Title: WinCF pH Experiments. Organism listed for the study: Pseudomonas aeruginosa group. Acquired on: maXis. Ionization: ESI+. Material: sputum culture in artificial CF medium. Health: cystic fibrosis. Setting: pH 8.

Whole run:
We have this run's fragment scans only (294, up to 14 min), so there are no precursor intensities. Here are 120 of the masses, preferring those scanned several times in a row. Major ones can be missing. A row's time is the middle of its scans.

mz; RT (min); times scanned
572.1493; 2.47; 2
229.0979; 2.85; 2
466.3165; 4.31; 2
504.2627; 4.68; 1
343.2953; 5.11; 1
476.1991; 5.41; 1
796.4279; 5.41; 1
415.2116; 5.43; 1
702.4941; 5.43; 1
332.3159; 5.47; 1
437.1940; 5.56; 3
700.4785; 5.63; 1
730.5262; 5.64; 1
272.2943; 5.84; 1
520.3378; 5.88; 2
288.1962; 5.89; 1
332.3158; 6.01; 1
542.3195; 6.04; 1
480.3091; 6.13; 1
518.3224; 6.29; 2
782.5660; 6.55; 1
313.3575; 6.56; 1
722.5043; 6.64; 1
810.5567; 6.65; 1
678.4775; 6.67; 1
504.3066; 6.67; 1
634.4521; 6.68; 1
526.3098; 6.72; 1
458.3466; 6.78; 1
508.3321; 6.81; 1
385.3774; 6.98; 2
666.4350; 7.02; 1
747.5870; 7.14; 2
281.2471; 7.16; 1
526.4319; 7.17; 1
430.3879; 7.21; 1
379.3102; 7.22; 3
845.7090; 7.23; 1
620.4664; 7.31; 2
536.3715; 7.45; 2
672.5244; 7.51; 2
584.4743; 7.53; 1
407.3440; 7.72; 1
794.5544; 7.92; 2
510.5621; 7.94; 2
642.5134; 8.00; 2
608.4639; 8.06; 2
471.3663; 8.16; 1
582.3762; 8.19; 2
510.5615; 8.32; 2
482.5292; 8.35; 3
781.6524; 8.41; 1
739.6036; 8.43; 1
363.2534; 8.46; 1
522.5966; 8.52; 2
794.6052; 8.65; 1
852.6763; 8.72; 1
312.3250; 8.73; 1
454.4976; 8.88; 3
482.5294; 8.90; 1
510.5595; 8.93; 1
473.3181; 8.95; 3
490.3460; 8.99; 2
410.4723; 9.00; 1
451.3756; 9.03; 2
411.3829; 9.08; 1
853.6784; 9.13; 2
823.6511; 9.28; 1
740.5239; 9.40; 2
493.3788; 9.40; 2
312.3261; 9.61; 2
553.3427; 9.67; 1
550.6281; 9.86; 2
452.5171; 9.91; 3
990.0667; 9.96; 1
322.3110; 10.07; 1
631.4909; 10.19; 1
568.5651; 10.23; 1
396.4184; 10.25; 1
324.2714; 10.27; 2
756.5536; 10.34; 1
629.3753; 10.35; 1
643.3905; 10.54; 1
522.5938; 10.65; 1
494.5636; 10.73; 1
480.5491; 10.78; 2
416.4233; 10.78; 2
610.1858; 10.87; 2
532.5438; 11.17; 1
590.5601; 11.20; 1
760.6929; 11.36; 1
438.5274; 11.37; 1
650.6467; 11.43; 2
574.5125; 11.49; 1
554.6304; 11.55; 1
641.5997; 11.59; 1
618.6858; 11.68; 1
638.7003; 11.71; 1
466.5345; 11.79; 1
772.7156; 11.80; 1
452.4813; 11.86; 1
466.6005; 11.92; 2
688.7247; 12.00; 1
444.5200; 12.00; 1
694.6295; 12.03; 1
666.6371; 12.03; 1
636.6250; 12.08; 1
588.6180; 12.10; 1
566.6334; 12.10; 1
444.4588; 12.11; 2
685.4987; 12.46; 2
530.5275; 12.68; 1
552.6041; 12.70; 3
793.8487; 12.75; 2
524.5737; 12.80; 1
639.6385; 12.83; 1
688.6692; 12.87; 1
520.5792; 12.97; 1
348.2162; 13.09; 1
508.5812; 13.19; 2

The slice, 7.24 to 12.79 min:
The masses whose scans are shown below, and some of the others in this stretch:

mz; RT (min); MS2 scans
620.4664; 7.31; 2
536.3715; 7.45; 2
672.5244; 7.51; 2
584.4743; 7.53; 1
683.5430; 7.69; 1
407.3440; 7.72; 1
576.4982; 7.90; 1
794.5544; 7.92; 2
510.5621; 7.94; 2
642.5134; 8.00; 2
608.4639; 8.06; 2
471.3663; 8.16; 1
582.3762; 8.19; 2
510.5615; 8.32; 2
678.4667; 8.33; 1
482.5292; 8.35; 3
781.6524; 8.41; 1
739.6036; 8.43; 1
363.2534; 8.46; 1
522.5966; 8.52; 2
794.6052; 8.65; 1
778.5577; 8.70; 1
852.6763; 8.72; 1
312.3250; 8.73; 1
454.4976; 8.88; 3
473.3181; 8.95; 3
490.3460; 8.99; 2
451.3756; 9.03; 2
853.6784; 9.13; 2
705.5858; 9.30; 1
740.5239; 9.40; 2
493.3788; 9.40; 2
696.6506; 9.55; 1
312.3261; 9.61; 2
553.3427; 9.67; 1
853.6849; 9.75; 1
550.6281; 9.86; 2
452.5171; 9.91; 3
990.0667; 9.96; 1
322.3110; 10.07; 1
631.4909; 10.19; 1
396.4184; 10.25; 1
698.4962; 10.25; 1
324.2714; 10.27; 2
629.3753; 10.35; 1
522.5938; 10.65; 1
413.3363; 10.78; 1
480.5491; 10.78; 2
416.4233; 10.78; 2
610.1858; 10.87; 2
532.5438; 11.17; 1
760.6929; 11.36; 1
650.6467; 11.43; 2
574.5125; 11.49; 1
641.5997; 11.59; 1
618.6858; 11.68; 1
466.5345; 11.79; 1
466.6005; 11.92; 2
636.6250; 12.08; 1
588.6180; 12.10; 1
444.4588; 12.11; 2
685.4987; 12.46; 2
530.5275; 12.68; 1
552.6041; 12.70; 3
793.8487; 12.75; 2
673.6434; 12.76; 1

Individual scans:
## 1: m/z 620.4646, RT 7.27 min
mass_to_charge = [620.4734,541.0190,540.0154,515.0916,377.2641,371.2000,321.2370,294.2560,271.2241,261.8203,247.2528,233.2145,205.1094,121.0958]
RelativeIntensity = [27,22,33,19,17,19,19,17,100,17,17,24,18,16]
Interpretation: Tentative composition C33H67NO7P+.

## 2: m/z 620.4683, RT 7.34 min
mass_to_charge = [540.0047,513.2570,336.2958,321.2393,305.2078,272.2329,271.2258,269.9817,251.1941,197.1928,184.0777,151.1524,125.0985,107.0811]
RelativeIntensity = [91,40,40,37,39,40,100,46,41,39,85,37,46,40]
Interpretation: Tentative composition C33H67NO7P+. This scan alone may not settle the call. Much of the strong signal is not assigned to this ion.

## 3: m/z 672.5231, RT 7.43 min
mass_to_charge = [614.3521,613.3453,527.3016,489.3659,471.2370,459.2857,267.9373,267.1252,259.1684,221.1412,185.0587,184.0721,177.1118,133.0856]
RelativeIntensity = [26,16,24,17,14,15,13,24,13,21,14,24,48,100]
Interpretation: Tentative composition C34H74NO11+. This scan alone may not settle the call.

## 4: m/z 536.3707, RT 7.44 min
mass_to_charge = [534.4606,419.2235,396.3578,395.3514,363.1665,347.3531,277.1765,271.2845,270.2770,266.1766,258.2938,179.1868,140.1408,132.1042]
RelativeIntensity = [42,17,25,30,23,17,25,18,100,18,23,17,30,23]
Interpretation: Losses from the precursor: C2H8NO4P to 395.3514. Tentative composition C27H55NO7P+. Much of the strong signal is not assigned to this ion.

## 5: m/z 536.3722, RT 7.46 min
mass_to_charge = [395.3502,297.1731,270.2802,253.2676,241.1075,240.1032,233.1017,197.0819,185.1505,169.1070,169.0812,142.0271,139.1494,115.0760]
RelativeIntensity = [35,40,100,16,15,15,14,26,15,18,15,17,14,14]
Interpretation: Losses from the precursor: C2H8NO4P to 395.3502. Tentative composition C27H55NO7P+. This scan alone may not settle the call.

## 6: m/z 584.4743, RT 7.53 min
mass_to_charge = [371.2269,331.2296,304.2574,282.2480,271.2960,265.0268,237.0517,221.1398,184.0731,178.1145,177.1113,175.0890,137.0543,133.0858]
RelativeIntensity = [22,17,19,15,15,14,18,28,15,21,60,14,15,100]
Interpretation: Tentative composition C30H66NO9+.

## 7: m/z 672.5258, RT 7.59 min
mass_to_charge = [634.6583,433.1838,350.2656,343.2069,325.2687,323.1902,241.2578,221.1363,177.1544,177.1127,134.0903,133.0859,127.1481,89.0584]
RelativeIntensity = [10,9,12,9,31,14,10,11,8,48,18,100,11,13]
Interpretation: C34H74NO11+; most likely C34H70O11 as [M+NH4]+. No structure assigned. (p = 0.74). Class: Organooxygen compounds.
Candidates for C34H70O11 [M+NH4]+, with the chance of each: CCCCCCCCCCCCCCOCCOCCOCCOCCOCCOCCOCCOCCOCCOCCO, p=20%; something else, p=80%

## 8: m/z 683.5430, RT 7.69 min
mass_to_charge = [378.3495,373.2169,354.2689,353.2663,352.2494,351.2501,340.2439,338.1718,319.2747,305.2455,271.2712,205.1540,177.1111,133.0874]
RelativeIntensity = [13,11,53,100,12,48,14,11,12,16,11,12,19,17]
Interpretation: Tentative composition C38H76NaO8+. This scan alone may not settle the call. (p = 0.90)

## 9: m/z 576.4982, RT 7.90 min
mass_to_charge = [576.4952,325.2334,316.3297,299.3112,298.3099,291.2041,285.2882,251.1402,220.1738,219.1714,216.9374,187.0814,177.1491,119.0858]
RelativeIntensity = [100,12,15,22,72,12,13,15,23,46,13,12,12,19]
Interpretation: By mass alone: 119.0858 C9H11+. No formula scored well. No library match.

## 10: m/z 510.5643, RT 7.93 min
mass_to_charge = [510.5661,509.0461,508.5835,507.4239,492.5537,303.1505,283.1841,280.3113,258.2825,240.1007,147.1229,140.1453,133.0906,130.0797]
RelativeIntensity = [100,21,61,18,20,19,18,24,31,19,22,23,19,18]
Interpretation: Losses from the precursor: H2O to 492.5537. By mass alone: 147.1229 C5H15N4O+. No formula scored well. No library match.

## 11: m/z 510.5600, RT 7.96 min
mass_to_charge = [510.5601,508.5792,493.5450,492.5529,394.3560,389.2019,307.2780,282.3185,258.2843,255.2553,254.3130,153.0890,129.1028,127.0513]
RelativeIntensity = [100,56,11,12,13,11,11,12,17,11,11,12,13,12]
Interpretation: Tentative composition C34H72NO+. This scan alone may not settle the call. Much of the strong signal is not assigned to this ion.

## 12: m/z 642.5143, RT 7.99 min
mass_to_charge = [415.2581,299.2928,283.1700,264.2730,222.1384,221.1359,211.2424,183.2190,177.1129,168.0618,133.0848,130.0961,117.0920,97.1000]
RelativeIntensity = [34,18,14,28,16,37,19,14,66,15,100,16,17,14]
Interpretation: C33H72NO10+; most likely C33H68O10 as [M+NH4]+. No structure assigned.

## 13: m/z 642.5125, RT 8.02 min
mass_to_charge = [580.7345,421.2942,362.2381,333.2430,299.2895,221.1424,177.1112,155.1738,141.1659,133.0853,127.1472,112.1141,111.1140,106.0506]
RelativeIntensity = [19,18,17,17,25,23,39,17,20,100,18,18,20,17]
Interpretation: Tentative composition C33H72NO10+. This scan alone may not settle the call.

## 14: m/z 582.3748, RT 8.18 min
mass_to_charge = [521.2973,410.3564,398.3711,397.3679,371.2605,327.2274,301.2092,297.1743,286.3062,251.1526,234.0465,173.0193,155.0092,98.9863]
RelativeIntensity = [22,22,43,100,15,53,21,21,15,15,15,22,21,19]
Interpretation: Tentatively the lipid LPS 22:0 (C28H56NO9P, [M+H]+). (p = 0.63)

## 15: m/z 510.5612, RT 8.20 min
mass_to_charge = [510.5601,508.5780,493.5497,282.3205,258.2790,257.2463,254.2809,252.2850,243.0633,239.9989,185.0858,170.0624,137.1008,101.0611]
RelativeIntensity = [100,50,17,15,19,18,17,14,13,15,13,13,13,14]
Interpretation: Tentative composition C34H72NO+. This scan alone may not settle the call. Much of the strong signal is not assigned to this ion.

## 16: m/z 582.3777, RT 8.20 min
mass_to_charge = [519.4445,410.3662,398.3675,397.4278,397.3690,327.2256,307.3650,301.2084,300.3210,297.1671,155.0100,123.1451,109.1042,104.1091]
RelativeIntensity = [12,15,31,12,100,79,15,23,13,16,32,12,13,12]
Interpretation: Tentatively the lipid PS O-22:0 (C28H56NO9P, [M+H]+). (p = 0.57)

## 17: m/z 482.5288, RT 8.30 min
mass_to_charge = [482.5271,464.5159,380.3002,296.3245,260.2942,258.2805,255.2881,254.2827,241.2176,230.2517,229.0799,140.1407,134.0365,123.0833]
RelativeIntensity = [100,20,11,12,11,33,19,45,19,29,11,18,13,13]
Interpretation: Losses from the precursor: H2O to 464.5159. No formula scored well. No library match.

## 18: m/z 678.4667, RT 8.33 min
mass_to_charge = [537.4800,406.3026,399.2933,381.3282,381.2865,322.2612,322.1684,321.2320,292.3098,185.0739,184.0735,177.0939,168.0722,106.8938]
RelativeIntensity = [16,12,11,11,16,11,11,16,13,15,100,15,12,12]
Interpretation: Tentatively the lipid PC 27:1;O (C35H68NO9P, [M+H]+). This scan alone may not settle the call. (p = 0.62)

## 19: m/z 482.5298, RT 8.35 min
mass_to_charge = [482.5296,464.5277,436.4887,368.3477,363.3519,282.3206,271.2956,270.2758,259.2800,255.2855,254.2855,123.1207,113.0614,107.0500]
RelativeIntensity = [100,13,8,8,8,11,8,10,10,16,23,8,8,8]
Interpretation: Losses from the precursor: C2H6O to 436.4887. By mass alone: 107.0500 C7H7O+. No formula scored well. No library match.

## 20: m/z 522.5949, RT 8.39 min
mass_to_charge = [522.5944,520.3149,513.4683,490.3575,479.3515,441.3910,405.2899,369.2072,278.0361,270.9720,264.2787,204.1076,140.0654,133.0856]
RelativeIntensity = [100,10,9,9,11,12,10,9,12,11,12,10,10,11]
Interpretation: Tentative composition C36H76N+. This scan alone may not settle the call.

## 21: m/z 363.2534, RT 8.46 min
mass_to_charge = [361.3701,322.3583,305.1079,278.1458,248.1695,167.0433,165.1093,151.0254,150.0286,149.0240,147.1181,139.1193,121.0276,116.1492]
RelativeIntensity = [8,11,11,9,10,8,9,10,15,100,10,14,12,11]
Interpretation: C22H35O4+; most likely C22H34O4 as [M+H]+. No structure assigned. (p = 0.77). Class: Benzene and substituted derivatives.
Candidates for C22H34O4 [M+H]+, with the chance of each: Diheptyl phthalate, CCCCCCCOC(=O)c1ccccc1C(=O)OCCCCCCC, p=11%; Diisoheptyl phthalate, CC(C)CCCCOC(=O)c1ccccc1C(=O)OCCCCC(C)C, p=5%; Butyl decyl phthalate, CCCCCCCCCCOC(=O)c1ccccc1C(=O)OCCCC, p=3%; something else, p=81%

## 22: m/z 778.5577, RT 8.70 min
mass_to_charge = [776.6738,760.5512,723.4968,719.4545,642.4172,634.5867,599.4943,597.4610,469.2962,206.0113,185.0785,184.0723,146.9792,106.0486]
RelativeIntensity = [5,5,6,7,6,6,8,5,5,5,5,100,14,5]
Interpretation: Tentatively the lipid PS 35:0 (C41H80NO10P, [M+H]+). (p = 0.57)

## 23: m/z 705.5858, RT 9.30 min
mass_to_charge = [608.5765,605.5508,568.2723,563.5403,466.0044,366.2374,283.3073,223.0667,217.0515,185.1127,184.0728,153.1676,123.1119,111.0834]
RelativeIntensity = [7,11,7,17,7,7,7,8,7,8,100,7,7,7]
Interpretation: Tentatively the lipid SM 34:0;O2 (C39H81N2O6P, [M+H]+). This scan alone may not settle the call. (p = 0.57)

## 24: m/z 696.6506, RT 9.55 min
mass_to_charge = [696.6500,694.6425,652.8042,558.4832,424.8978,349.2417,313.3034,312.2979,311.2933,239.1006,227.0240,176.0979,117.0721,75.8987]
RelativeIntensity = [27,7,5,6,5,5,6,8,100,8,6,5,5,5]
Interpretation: Tentative composition C43H86NO5+. (p = 0.89).
Candidates for C43H86NO5 [M]+, with the chance of each: 2-hydroxyethyl-methyl-bis(2-octadecanoyloxyethyl)azanium, CCCCCCCCCCCCCCCCCC(=O)OCC[N+](C)(CCO)CCOC(=O)CCCCCCCCCCCCCCCCC, p=29%; something else, p=71%

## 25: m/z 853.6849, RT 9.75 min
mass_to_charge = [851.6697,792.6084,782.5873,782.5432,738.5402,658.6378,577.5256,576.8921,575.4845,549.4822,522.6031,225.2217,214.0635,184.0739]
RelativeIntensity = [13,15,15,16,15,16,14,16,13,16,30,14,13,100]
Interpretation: Tentative composition C49H94N2O7P+.

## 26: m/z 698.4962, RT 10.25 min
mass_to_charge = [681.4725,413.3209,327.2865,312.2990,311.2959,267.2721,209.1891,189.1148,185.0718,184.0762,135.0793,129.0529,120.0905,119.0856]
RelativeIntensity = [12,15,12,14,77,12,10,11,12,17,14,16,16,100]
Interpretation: By mass alone: 119.0856 C9H11+. No formula scored well. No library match.

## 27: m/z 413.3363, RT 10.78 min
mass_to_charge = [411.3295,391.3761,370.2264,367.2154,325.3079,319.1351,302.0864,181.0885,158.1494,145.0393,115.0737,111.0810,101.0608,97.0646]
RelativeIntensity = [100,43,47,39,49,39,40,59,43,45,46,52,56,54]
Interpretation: By mass alone: 111.0810 C7H11O+. No formula scored well. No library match.

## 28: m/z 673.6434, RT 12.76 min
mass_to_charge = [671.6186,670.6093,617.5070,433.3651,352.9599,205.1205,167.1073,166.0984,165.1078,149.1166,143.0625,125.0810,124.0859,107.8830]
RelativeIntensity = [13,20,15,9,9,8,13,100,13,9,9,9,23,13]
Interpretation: By mass alone: 167.1073 C10H15O2+, 149.1166 C7H17O3+. No formula scored well. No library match.

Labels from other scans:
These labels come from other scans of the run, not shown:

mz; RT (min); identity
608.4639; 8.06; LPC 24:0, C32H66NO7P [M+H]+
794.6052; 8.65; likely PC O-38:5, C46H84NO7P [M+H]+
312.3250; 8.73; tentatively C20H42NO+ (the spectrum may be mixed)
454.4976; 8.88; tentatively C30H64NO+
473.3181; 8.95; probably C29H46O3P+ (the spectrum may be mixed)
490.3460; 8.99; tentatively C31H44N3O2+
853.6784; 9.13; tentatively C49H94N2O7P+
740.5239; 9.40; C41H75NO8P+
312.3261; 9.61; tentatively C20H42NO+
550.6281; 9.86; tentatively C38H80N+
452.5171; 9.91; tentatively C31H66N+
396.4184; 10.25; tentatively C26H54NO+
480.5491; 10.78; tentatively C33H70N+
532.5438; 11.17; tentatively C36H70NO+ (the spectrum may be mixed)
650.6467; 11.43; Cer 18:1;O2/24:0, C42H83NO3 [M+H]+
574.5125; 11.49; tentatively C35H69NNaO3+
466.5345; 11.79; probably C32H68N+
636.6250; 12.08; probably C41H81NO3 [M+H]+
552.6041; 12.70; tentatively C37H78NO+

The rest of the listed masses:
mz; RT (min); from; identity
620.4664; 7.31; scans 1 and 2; tentatively C33H67NO7P+
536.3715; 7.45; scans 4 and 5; tentatively C27H55NO7P+ (the spectrum may be mixed)
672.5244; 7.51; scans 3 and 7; probably C34H70O11 [M+NH4]+
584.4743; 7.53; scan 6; tentatively C30H66NO9+
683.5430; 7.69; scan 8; tentatively C38H76NaO8+
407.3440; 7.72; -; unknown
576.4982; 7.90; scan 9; unknown
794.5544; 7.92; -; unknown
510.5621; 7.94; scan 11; tentatively C34H72NO+ (the spectrum may be mixed)
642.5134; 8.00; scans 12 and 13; probably C33H68O10 [M+NH4]+
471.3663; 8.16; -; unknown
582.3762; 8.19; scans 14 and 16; tentatively LPS 22:0, C28H56NO9P [M+H]+
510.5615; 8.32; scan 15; tentatively C34H72NO+ (the spectrum may be mixed)
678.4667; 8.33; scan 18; tentatively PC 27:1;O, C35H68NO9P [M+H]+
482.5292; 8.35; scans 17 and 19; unknown
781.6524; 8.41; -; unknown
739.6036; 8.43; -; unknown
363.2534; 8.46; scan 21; probably C22H34O4 [M+H]+
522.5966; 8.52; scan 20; tentatively C36H76N+
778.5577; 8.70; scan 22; tentatively PS 35:0, C41H80NO10P [M+H]+
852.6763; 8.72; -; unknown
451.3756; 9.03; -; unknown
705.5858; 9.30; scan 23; tentatively SM 34:0;O2, C39H81N2O6P [M+H]+
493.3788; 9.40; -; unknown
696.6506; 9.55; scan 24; tentatively C43H86NO5+
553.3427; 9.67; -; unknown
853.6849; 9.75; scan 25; tentatively C49H94N2O7P+
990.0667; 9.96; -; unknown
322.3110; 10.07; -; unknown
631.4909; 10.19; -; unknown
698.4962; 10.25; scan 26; unknown
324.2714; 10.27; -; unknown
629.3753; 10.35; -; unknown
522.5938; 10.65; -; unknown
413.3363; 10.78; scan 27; unknown
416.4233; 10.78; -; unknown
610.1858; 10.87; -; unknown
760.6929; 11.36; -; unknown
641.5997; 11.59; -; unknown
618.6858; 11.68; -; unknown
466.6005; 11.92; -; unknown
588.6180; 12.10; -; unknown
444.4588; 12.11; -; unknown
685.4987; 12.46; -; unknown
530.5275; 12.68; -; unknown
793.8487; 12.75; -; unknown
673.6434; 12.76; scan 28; unknown